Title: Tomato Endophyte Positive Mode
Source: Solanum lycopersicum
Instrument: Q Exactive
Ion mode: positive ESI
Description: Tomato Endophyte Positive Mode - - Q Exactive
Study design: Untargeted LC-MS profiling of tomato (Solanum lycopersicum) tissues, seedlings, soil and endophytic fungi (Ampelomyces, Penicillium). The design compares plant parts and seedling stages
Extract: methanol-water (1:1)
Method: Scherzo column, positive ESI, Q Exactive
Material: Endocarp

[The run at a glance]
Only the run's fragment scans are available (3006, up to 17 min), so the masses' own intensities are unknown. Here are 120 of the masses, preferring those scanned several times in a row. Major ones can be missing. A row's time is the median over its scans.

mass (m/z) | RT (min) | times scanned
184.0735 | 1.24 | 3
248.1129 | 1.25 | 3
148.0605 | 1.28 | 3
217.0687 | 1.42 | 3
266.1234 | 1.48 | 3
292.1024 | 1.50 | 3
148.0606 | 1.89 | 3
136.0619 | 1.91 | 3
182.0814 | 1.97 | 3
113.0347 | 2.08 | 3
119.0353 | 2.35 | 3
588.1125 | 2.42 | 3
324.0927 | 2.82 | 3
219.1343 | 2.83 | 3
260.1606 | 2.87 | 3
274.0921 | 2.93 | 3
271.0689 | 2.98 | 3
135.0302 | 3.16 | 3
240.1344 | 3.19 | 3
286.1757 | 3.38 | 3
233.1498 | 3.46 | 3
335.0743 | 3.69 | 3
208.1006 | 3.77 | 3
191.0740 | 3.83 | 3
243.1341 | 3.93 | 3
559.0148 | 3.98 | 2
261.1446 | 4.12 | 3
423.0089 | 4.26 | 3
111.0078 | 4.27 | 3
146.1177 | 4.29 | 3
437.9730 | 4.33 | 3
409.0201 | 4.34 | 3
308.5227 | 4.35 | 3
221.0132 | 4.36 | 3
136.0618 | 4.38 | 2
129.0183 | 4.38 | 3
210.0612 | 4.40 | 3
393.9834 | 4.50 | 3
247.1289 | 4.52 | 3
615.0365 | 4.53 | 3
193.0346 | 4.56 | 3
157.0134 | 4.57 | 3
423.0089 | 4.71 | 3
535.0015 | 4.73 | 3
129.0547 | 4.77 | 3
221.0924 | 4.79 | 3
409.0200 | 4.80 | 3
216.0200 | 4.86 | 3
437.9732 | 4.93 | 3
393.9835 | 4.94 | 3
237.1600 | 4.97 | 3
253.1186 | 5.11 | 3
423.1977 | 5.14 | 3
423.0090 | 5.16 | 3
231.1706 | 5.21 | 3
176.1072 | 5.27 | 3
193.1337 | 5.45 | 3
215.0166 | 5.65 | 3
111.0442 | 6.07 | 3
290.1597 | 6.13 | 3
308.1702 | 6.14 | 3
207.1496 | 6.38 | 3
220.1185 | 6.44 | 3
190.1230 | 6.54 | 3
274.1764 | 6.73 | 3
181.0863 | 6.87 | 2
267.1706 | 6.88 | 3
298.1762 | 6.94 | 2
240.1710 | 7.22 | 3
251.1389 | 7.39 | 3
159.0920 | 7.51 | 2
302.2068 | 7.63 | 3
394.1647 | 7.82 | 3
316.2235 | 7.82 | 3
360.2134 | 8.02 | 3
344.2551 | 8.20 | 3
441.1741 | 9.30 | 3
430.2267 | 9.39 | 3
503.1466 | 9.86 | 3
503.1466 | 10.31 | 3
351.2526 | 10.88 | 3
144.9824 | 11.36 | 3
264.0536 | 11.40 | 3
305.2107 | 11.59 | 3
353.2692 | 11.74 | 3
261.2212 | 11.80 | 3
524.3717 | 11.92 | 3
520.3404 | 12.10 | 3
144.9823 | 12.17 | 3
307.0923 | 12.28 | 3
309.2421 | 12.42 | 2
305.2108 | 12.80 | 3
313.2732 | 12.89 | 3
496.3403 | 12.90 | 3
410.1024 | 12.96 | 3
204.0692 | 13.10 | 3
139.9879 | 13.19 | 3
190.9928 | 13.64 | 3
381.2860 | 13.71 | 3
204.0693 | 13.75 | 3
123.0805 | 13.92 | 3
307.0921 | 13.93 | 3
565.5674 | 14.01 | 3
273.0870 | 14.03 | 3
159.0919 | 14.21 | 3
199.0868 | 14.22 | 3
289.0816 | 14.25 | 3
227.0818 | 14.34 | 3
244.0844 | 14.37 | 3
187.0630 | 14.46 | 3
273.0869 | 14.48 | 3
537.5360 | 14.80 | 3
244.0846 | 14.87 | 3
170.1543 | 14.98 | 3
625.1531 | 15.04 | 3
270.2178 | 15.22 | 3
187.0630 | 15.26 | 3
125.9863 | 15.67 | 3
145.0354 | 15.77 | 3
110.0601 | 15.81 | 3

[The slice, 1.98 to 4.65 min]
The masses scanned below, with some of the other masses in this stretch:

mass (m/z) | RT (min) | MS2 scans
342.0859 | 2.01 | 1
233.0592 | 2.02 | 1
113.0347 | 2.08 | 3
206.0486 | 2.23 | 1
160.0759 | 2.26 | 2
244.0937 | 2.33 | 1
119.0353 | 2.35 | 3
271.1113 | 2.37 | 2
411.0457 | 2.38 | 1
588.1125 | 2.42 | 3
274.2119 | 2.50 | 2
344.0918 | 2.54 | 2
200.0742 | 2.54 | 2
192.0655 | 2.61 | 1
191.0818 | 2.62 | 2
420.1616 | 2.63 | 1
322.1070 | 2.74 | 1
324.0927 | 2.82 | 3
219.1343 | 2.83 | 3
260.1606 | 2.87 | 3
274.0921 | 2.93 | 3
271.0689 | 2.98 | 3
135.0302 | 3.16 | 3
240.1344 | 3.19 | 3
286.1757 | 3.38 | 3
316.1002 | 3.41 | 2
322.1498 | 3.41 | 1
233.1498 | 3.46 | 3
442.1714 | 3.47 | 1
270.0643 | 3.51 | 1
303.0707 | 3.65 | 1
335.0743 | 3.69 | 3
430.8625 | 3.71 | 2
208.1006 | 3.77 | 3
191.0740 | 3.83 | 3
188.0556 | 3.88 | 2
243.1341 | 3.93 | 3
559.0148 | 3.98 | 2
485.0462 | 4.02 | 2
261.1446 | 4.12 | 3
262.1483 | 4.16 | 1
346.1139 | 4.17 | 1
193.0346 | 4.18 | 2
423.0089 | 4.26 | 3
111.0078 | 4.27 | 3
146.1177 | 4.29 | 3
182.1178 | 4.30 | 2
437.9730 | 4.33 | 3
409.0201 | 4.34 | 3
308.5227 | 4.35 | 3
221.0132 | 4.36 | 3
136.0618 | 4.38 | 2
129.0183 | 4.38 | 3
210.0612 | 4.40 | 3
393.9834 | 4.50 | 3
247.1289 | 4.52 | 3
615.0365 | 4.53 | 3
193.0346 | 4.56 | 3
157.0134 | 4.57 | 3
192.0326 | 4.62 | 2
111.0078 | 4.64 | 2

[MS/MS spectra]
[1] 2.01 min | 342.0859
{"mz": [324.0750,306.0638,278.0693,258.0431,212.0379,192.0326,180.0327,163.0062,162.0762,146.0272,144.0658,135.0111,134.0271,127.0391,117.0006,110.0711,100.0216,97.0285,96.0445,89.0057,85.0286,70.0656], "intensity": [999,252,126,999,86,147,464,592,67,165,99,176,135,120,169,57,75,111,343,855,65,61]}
Ion C11H20NO9S+, likely [M+H]+ of C11H19NO9S; structure open. Class: Carboxylic acids and derivatives.
Structure candidates for C11H19NO9S [M+H]+, most likely first:
O=C(O)CSCC(NCC(=O)C(O)C(O)C(O)CO)C(=O)O (in silico) (19%)
something else (81%)
Annotated peaks:
70.0656: C4H8N+
85.0286: C4H5O2+
89.0057: C3H5OS+
96.0445: C5H6NO+
97.0285: C5H5O2+
100.0216: C4H6NS+
117.0006: C4H5O2S+
127.0391: C6H7O3+
134.0271: C4H8NO2S+
135.0111: C4H7O3S+
144.0658: C6H10NO3+
146.0272: C5H8NO2S+
162.0762: C6H12NO4+
163.0062: C5H7O4S+
180.0327: C5H10NO4S+
192.0326: C6H10NO4S+
212.0379: C9H10NO3S+
258.0431: C10H12NO5S+
278.0693: C10H16NO6S+ (loss of CH2O2 + H2O)
306.0638: C11H16NO7S+ (loss of 2 H2O)
324.0750: C11H18NO8S+ (loss of H2O)

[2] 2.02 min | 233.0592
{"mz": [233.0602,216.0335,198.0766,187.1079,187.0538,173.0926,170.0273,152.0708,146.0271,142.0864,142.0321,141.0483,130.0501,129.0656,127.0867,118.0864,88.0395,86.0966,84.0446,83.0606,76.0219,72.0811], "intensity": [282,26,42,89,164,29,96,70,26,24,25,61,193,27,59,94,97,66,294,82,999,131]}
Composition C8H13N2O4S+; not identified further. Class: Carboxylic acids and derivatives.
Annotated peaks:
72.0811: C4H10N+
76.0219: C2H6NS+
83.0606: C4H7N2+
84.0446: C4H6NO+
86.0966: C5H12N+
88.0395: C3H6NO2+
118.0864: C5H12NO2+
127.0867: C6H11N2O+
130.0501: C5H8NO3+
141.0483: C6H9N2S+ (loss of C2H4O4)
152.0708: C8H10NO2+ (loss of H3NO2S)
170.0273: C7H8NO2S+ (loss of CH5NO2)
187.0538: C7H11N2O2S+ (loss of CH2O2)
233.0602: precursor

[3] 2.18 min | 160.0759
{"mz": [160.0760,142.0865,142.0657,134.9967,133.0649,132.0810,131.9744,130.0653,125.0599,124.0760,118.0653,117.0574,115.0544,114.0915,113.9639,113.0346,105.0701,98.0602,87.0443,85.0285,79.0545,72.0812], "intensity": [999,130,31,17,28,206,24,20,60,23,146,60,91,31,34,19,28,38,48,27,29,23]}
Composition C10H10NO+; not identified further.
Structure candidates for C10H9NO [M+H]+, most likely first:
Indole-3-acetaldehyde, O=CCc1c[nH]c2ccccc12 (11%)
something else (89%)
Annotated peaks:
79.0545: C6H7+ (loss of C4H3NO)
105.0701: C8H9+ (loss of C2HNO)
115.0544: C9H7+ (loss of CH3NO)
117.0574: C8H7N+•
118.0653: C8H8N+ (loss of C2H2O)
130.0653: C9H8N+ (loss of CH2O)
132.0810: C9H10N+ (loss of CO)
133.0649: C9H9O+ (loss of HCN)
142.0657: C10H8N+ (loss of H2O)
160.0760: precursor

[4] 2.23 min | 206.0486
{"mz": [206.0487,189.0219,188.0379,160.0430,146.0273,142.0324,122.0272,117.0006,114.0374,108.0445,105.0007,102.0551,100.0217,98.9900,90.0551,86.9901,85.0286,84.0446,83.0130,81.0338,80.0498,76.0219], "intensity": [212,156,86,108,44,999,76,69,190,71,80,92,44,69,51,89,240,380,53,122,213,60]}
Ion C7H12NO4S+, likely [M+H]+ of C7H11NO4S; structure open. Class: Carboxylic acids and derivatives.
Structure candidates for C7H11NO4S [M+H]+, most likely first:
4-[[(1R)-1-carboxy-2-sulfanylethyl]amino]but-2-enoic acid, O=C(O)C=CCNC(CS)C(=O)O (17%)
O=C(O)CCC1NC(C(=O)O)CS1 (in silico) (13%)
4-[(2R)-2-amino-2-carboxyethyl]sulfanylbut-2-enoic acid, NC(CSCC=CC(=O)O)C(=O)O (4%)
something else (66%)
Annotated peaks:
76.0219: C2H6NS+
80.0498: C5H6N+
81.0338: C5H5O+
83.0130: C4H3O2+
84.0446: C4H6NO+
85.0286: C4H5O2+
86.9901: C3H3OS+
90.0551: C3H8NO2+
98.9900: C4H3OS+
100.0217: C4H6NS+
102.0551: C4H8NO2+
105.0007: C3H5O2S+
108.0445: C6H6NO+
114.0374: C5H8NS+ (loss of C2H4O4)
117.0006: C4H5O2S+ (loss of C3H7NO2)
122.0272: C3H8NO2S+ (loss of C4H4O2)
142.0324: C6H8NOS+ (loss of CH2O2 + H2O)
146.0273: C5H8NO2S+ (loss of C2H4O2)
160.0430: C6H10NO2S+ (loss of CH2O2)
188.0379: C7H10NO3S+ (loss of H2O)
189.0219: C7H9O4S+ (loss of NH3)
206.0487: precursor

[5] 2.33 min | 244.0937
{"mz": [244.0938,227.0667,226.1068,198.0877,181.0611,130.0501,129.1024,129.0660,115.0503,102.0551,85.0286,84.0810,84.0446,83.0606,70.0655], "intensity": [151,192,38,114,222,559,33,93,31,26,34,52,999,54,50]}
Likely gamma-Glutamyl-beta-cyanoalanine, N#CCC(NC(=O)CCC(N)C(=O)O)C(=O)O (C9H13N3O5, [M+H]+).
Structure candidates for C9H13N3O5 [M+H]+, most likely first:
gamma-Glutamyl-beta-cyanoalanine, N#CCC(NC(=O)CCC(N)C(=O)O)C(=O)O (74%)
something else (26%)
Annotated peaks:
70.0655: C4H8N+
83.0606: C4H7N2+
84.0446: C4H6NO+
84.0810: C5H10N+
129.0660: C5H9N2O2+
130.0501: C5H8NO3+ (piece *C(=O)CCC(N)C(=O)O)
181.0611: C8H9N2O3+ (loss of CH5NO2)
198.0877: C8H12N3O3+ (loss of CH2O2)
227.0667: C9H11N2O5+ (loss of NH3)
244.0938: precursor

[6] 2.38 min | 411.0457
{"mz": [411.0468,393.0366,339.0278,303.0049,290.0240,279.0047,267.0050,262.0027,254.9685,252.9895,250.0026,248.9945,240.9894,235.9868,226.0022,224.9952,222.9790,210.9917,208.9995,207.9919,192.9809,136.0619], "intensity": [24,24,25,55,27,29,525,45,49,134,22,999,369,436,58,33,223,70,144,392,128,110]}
Likely metal adduct ion.

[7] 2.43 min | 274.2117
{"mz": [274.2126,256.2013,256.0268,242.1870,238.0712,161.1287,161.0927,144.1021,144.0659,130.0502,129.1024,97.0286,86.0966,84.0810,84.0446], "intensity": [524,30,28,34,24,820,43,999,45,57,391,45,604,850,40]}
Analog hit: H-Lys-Leu-OH | CC(C)CC(NC(=O)C(N)CCCCN)C(=O)O | [M+H]+ | delta +14.0157 | +CH2. Formula C13H27N3O3, [M+H]+. The formula is firmer than the structure.
Annotated peaks:
84.0446: C4H6NO+
84.0810: C5H10N+
86.0966: C5H12N+
129.1024: C6H13N2O+
130.0502: C5H8NO3+
144.0659: C6H10NO3+
144.1021: C7H14NO2+
161.0927: C6H13N2O3+
161.1287: C7H17N2O2+
242.1870: C12H24N3O2+ (loss of CH4O)
256.2013: C13H26N3O2+ (loss of H2O)
274.2126: precursor

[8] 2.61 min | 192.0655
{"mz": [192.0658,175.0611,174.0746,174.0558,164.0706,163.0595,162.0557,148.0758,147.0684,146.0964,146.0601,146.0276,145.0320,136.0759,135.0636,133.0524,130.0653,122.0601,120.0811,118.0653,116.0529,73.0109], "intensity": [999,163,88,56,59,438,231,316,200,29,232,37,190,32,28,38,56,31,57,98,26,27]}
Ion C10H10NO3+, likely [M+H]+ of C10H9NO3; structure open.
Annotated peaks:
118.0653: C8H8N+ (loss of C2H2O3)
120.0811: C8H10N+ (loss of C2O3)
122.0601: C7H8NO+ (loss of C3H2O2)
130.0653: C9H8N+ (loss of CH2O3)
136.0759: C8H10NO+ (loss of C2O2)
146.0601: C9H8NO+ (loss of CH2O2)
147.0684: C9H9NO+•
148.0758: C9H10NO+ (loss of CO2)
162.0557: C9H8NO2+ (loss of CH2O)
164.0706: C9H10NO2+ (loss of CO)
174.0558: C10H8NO2+ (loss of H2O)
192.0658: precursor

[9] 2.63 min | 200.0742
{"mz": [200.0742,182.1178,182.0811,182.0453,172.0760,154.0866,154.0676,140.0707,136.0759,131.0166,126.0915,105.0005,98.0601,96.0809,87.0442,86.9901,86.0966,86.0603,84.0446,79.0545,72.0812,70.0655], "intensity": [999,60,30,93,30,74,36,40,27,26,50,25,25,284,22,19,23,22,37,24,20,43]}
Composition C9H14NO2S+; not identified further. Class: Carboxylic acids and derivatives.
Structure candidates, most likely first:
2-cyclopentyl-4,5-dihydro-1,3-thiazole-4-carboxylic acid, O=C(O)C1CSC(C2CCCC2)=N1 as [M+H]+ (6%)
2-(cyclopentanecarbonylamino)-3-sulfanylpropanoic acid, O=C(NC(CS)C(=O)O)C1CCCC1 as [M+H-H2O]+ (4%)
something else (90%)
Annotated peaks:
70.0655: C4H8N+
72.0812: C4H10N+
79.0545: C6H7+
84.0446: C4H6NO+
86.0603: C4H8NO+
86.0966: C5H12N+
86.9901: C3H3OS+
87.0442: C4H7O2+
96.0809: C6H10N+
98.0601: C5H8NO+
105.0005: C3H5O2S+ (loss of C6H9N)
126.0915: C7H12NO+ (loss of C2H2OS)
131.0166: C5H7O2S+ (loss of C4H7N)
136.0759: C8H10NO+ (loss of CH4OS)
140.0707: C7H10NO2+ (loss of C2H4S)
154.0866: C8H12NO2+ (loss of CH2S)
200.0742: precursor

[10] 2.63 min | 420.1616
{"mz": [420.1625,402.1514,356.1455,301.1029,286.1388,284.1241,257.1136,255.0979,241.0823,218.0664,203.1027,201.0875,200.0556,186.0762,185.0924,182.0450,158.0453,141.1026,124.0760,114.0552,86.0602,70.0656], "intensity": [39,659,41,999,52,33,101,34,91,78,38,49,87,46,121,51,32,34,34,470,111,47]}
Ion C16H26N3O10+, likely [M+H]+ of C16H25N3O10; structure open. Class: Carboxylic acids and derivatives.
Annotated peaks:
70.0656: C4H8N+
86.0602: C4H8NO+
114.0552: C5H8NO2+
182.0450: C8H8NO4+
185.0924: C8H13N2O3+
186.0762: C8H12NO4+
200.0556: C8H10NO5+
201.0875: C8H13N2O4+
218.0664: C8H12NO6+
241.0823: C10H13N2O5+
257.1136: C11H17N2O5+
301.1029: C12H17N2O7+
356.1455: C15H22N3O7+ (loss of CH2O2 + H2O)
402.1514: C16H24N3O9+ (loss of H2O)
420.1625: precursor

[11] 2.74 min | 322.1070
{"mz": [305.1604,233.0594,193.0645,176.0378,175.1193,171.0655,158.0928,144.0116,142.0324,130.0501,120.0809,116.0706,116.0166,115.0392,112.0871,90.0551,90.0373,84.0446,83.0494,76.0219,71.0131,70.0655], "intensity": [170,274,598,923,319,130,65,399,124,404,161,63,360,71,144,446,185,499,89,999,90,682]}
Ion C11H20N3O6S+, likely [M+H]+ of C11H19N3O6S; structure open. Class: Carboxylic acids and derivatives.
Structure candidates for C11H19N3O6S [M+H]+, most likely first:
COC(=O)CNC(=O)C(CS)NC(=O)CCC(N)C(=O)O (44%)
something else (56%)
Annotated peaks:
70.0655: C4H8N+
71.0131: C3H3O2+
76.0219: C2H6NS+
83.0494: C5H7O+
84.0446: C4H6NO+
90.0373: C3H8NS+
90.0551: C3H8NO2+
112.0871: C5H10N3+
115.0392: C5H7O3+
116.0166: C4H6NOS+
116.0706: C5H10NO2+
120.0809: C8H10N+
130.0501: C5H8NO3+
142.0324: C6H8NOS+
144.0116: C5H6NO2S+
158.0928: C6H12N3O2+
171.0655: C8H11O4+
176.0378: C6H10NO3S+
193.0645: C6H13N2O3S+
233.0594: C8H13N2O4S+ (loss of C3H7NO2)

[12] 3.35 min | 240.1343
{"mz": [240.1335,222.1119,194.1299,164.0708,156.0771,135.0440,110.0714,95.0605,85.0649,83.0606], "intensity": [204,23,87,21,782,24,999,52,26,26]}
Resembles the [M+H]+ spectrum of C4:0 N-Acyl Histidine (CCCC(=O)NC(Cc1c[nH]cn1)C(=O)O, m/z 226.1186); the precursor differs by +CH2. Formula C11H17N3O3, [M+H]+. Probably one more CH2 (methylated form or homolog); the site is not known.
Annotated peaks:
83.0606: C4H7N2+
85.0649: C5H9O+
95.0605: C5H7N2+
110.0714: C5H8N3+
156.0771: C6H10N3O2+ (loss of C5H8O)
194.1299: C10H16N3O+ (loss of CH2O2)
240.1335: precursor

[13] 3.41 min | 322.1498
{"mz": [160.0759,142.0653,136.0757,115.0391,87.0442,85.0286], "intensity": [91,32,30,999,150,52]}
Best ion formula, uncertain: C13H24NO8+.
Annotated peaks:
85.0286: C4H5O2+
87.0442: C4H7O2+
115.0391: C5H7O3+
160.0759: C10H10NO+

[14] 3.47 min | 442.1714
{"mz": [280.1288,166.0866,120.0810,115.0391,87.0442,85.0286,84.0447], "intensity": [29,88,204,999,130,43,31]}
Ion C20H28NO10+, likely [M+H]+ of C20H27NO10; structure open. Class: Carboxylic acids and derivatives.
Structure candidates, most likely first:
O=C(CCCC(=O)OC1OC(CO)C(O)C(O)C1O)NC(Cc1ccccc1)C(=O)O as [M+H]+ (in silico) (9%)
C=C(C(=O)OCC1OC(OC(=O)C=Cc2ccccc2)C(O)C(O)C1O)C(O)CO as [M+NH4]+ (5%)
COC(=O)CCC(=O)NC(Cc1ccccc1)C(=O)OC1OC(CO)C(O)C(O)C1O as [M+H]+ (in silico) (3%)
something else (83%)
Annotated peaks:
85.0286: C4H5O2+
87.0442: C4H7O2+
115.0391: C5H7O3+
120.0810: C8H10N+
166.0866: C9H12NO2+

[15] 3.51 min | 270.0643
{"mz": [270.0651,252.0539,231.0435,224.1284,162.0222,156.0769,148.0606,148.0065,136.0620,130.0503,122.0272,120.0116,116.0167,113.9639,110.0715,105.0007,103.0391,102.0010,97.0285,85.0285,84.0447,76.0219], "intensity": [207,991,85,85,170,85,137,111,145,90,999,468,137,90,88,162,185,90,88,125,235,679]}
Best ion formula, uncertain: C8H16NO7S+.
Annotated peaks:
76.0219: C2H6NS+
84.0447: C4H6NO+
85.0285: C4H5O2+
97.0285: C5H5O2+
102.0010: C3H4NOS+
103.0391: C4H7O3+
105.0007: C3H5O2S+
113.9639: C3NO2S+
116.0167: C4H6NOS+
120.0116: C3H6NO2S+
122.0272: C3H8NO2S+
130.0503: C5H8NO3+
148.0065: C4H6NO3S+
148.0606: C5H10NO4+
162.0222: C5H8NO3S+
252.0539: C8H14NO6S+ (loss of H2O)
270.0651: precursor

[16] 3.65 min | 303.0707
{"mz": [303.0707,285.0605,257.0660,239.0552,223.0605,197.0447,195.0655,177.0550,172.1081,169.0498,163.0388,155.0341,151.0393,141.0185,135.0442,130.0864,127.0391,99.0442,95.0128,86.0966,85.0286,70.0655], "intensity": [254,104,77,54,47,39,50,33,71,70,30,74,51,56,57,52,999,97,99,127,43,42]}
The ion is best explained as C12H15O9+.
Annotated peaks:
85.0286: C4H5O2+
95.0128: C5H3O2+
99.0442: C5H7O2+
127.0391: C6H7O3+
135.0442: C8H7O2+
141.0185: C6H5O4+
151.0393: C8H7O3+
155.0341: C7H7O4+
169.0498: C8H9O4+
195.0655: C10H11O4+
223.0605: C11H11O5+ (loss of CH4O4)
239.0552: C11H11O6+ (loss of CH2O2 + H2O)
257.0660: C11H13O7+ (loss of CH2O2)
285.0605: C12H13O8+ (loss of H2O)
303.0707: precursor

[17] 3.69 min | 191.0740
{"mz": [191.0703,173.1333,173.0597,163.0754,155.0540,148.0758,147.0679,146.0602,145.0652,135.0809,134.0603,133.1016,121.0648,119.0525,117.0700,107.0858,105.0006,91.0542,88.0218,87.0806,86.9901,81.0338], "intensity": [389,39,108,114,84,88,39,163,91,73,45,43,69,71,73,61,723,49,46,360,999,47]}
Best ion formula, uncertain: C8H15O3S+.
Annotated peaks:
81.0338: C5H5O+
86.9901: C3H3OS+
87.0806: C5H11O+
91.0542: C7H7+
105.0006: C3H5O2S+ (loss of C5H10O)
107.0858: C8H11+
119.0525: C5H11OS+ (loss of C3H4O2)
121.0648: C8H9O+

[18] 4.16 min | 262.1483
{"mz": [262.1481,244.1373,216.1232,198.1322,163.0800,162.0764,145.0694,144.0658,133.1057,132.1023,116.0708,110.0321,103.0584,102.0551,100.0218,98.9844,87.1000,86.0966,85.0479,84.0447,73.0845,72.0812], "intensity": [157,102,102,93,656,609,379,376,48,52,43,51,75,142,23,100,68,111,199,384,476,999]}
Ion C11H21N2O5+, likely [M+H]+ of C11H20N2O5; structure open. Class: Carboxylic acids and derivatives. What was isolated is the M+1 isotope of that ion.

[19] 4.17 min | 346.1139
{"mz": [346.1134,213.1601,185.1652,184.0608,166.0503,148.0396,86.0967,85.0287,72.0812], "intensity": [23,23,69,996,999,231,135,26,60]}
Composition C14H20NO9+; not identified further.
Annotated peaks:
72.0812: C4H10N+
86.0967: C5H12N+
148.0396: C8H6NO2+
166.0503: C8H8NO3+
184.0608: C8H10NO4+
346.1134: precursor

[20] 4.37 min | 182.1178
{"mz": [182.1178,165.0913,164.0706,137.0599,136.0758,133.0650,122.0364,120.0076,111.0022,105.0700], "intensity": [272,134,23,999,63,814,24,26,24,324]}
Composition C10H16NO2+; not identified further.
Annotated peaks:
105.0700: C8H9+ (loss of C2H7NO2)
133.0650: C9H9O+
136.0758: C8H10NO+ (loss of C2H6O)
137.0599: C8H9O2+ (loss of C2H7N)
165.0913: C10H13O2+ (loss of NH3)
182.1178: precursor

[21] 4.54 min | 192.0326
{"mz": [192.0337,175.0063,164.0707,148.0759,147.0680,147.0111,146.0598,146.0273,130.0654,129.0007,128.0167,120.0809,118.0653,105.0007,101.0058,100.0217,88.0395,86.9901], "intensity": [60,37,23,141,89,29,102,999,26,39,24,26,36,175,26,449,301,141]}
Ion C6H10NO4S+, likely [M+H]+ of C6H9NO4S; structure open. Class: Carboxylic acids and derivatives.
Structure candidates for C6H9NO4S [M+H]+, most likely first:
2-methyl-1,3-thiazolidine-2,4-dicarboxylic acid, CC1(C(=O)O)NC(C(=O)O)CS1 (50%)
2-(carboxymethyl)-1,3-thiazolidine-4-carboxylic acid, O=C(O)CC1NC(C(=O)O)CS1 (8%)
2-methyl-1,3-thiazolidine-2,5-dicarboxylic acid, CC1(C(=O)O)NCC(C(=O)O)S1 (5%)
thiomorpholine-3,5-dicarboxylic acid, O=C(O)C1CSCC(C(=O)O)N1 (4%)
something else (33%)
Annotated peaks:
86.9901: C3H3OS+
88.0395: C3H6NO2+
100.0217: C4H6NS+ (loss of C2H4O4)
105.0007: C3H5O2S+ (loss of C3H5NO2)
146.0273: C5H8NO2S+ (loss of CH2O2)
192.0337: precursor

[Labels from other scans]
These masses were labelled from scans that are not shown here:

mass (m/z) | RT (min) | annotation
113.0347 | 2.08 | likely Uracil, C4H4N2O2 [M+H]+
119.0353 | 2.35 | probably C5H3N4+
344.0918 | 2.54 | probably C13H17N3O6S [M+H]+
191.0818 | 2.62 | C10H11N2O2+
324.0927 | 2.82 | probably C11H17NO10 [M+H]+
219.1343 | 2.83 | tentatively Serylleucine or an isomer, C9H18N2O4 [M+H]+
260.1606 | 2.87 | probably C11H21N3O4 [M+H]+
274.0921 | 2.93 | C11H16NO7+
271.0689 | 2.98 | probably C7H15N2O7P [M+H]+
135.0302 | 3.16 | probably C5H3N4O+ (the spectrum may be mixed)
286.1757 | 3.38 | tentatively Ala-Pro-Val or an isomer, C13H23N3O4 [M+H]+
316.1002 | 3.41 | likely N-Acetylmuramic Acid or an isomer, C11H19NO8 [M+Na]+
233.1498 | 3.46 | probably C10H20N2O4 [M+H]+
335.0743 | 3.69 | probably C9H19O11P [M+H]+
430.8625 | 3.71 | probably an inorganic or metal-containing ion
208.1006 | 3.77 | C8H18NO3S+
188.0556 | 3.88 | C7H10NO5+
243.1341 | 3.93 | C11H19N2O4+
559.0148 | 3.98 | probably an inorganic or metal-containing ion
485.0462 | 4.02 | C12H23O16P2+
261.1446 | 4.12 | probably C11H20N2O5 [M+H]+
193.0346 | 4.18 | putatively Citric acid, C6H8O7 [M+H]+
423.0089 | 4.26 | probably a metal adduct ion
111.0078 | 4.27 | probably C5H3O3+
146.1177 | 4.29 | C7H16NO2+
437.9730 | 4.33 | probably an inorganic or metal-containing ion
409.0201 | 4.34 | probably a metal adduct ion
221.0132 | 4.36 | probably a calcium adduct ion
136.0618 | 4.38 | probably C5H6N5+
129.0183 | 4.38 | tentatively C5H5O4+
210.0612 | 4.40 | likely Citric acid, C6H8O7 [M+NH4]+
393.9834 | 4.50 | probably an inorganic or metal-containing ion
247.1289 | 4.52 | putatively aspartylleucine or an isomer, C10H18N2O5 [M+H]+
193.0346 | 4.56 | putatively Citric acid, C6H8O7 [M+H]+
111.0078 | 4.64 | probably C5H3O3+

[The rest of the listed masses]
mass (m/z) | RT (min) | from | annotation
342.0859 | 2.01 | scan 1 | probably C11H19NO9S [M+H]+
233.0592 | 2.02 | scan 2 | C8H13N2O4S+
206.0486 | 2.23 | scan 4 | probably C7H11NO4S [M+H]+
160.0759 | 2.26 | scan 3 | C10H10NO+
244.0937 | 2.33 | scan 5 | likely gamma-Glutamyl-beta-cyanoalanine, C9H13N3O5 [M+H]+
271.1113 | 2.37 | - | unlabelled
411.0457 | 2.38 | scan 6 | probably a metal adduct ion
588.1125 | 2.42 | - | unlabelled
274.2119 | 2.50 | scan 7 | probably C13H27N3O3 [M+H]+
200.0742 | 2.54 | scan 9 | C9H14NO2S+
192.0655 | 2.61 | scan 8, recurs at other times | probably C10H9NO3 [M+H]+ (perhaps background, or a peak's tail)
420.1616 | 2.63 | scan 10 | probably C16H25N3O10 [M+H]+
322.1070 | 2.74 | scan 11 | probably C11H19N3O6S [M+H]+
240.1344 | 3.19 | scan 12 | probably C11H17N3O3 [M+H]+
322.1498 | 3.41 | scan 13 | tentatively C13H24NO8+
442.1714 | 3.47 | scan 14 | probably C20H27NO10 [M+H]+
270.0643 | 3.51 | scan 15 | tentatively C8H16NO7S+
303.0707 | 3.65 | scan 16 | C12H15O9+
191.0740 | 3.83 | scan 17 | tentatively C8H15O3S+
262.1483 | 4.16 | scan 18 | perhaps an isotope peak of C11H21N2O5+
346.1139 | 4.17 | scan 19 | C14H20NO9+
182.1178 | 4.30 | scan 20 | C10H16NO2+
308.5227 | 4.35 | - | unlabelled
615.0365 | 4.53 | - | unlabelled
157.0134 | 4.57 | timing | probably [M+H-2H2O]+ of the molecule that gives 193.0346 (putatively Citric acid)
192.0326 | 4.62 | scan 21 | probably C6H9NO4S [M+H]+

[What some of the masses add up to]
- At 4.56 min, 2 masses probably come from one molecule, putatively Citric acid (C6H8O7): 193.0346 [M+H]+ and 157.0134 [M+H-2H2O]+.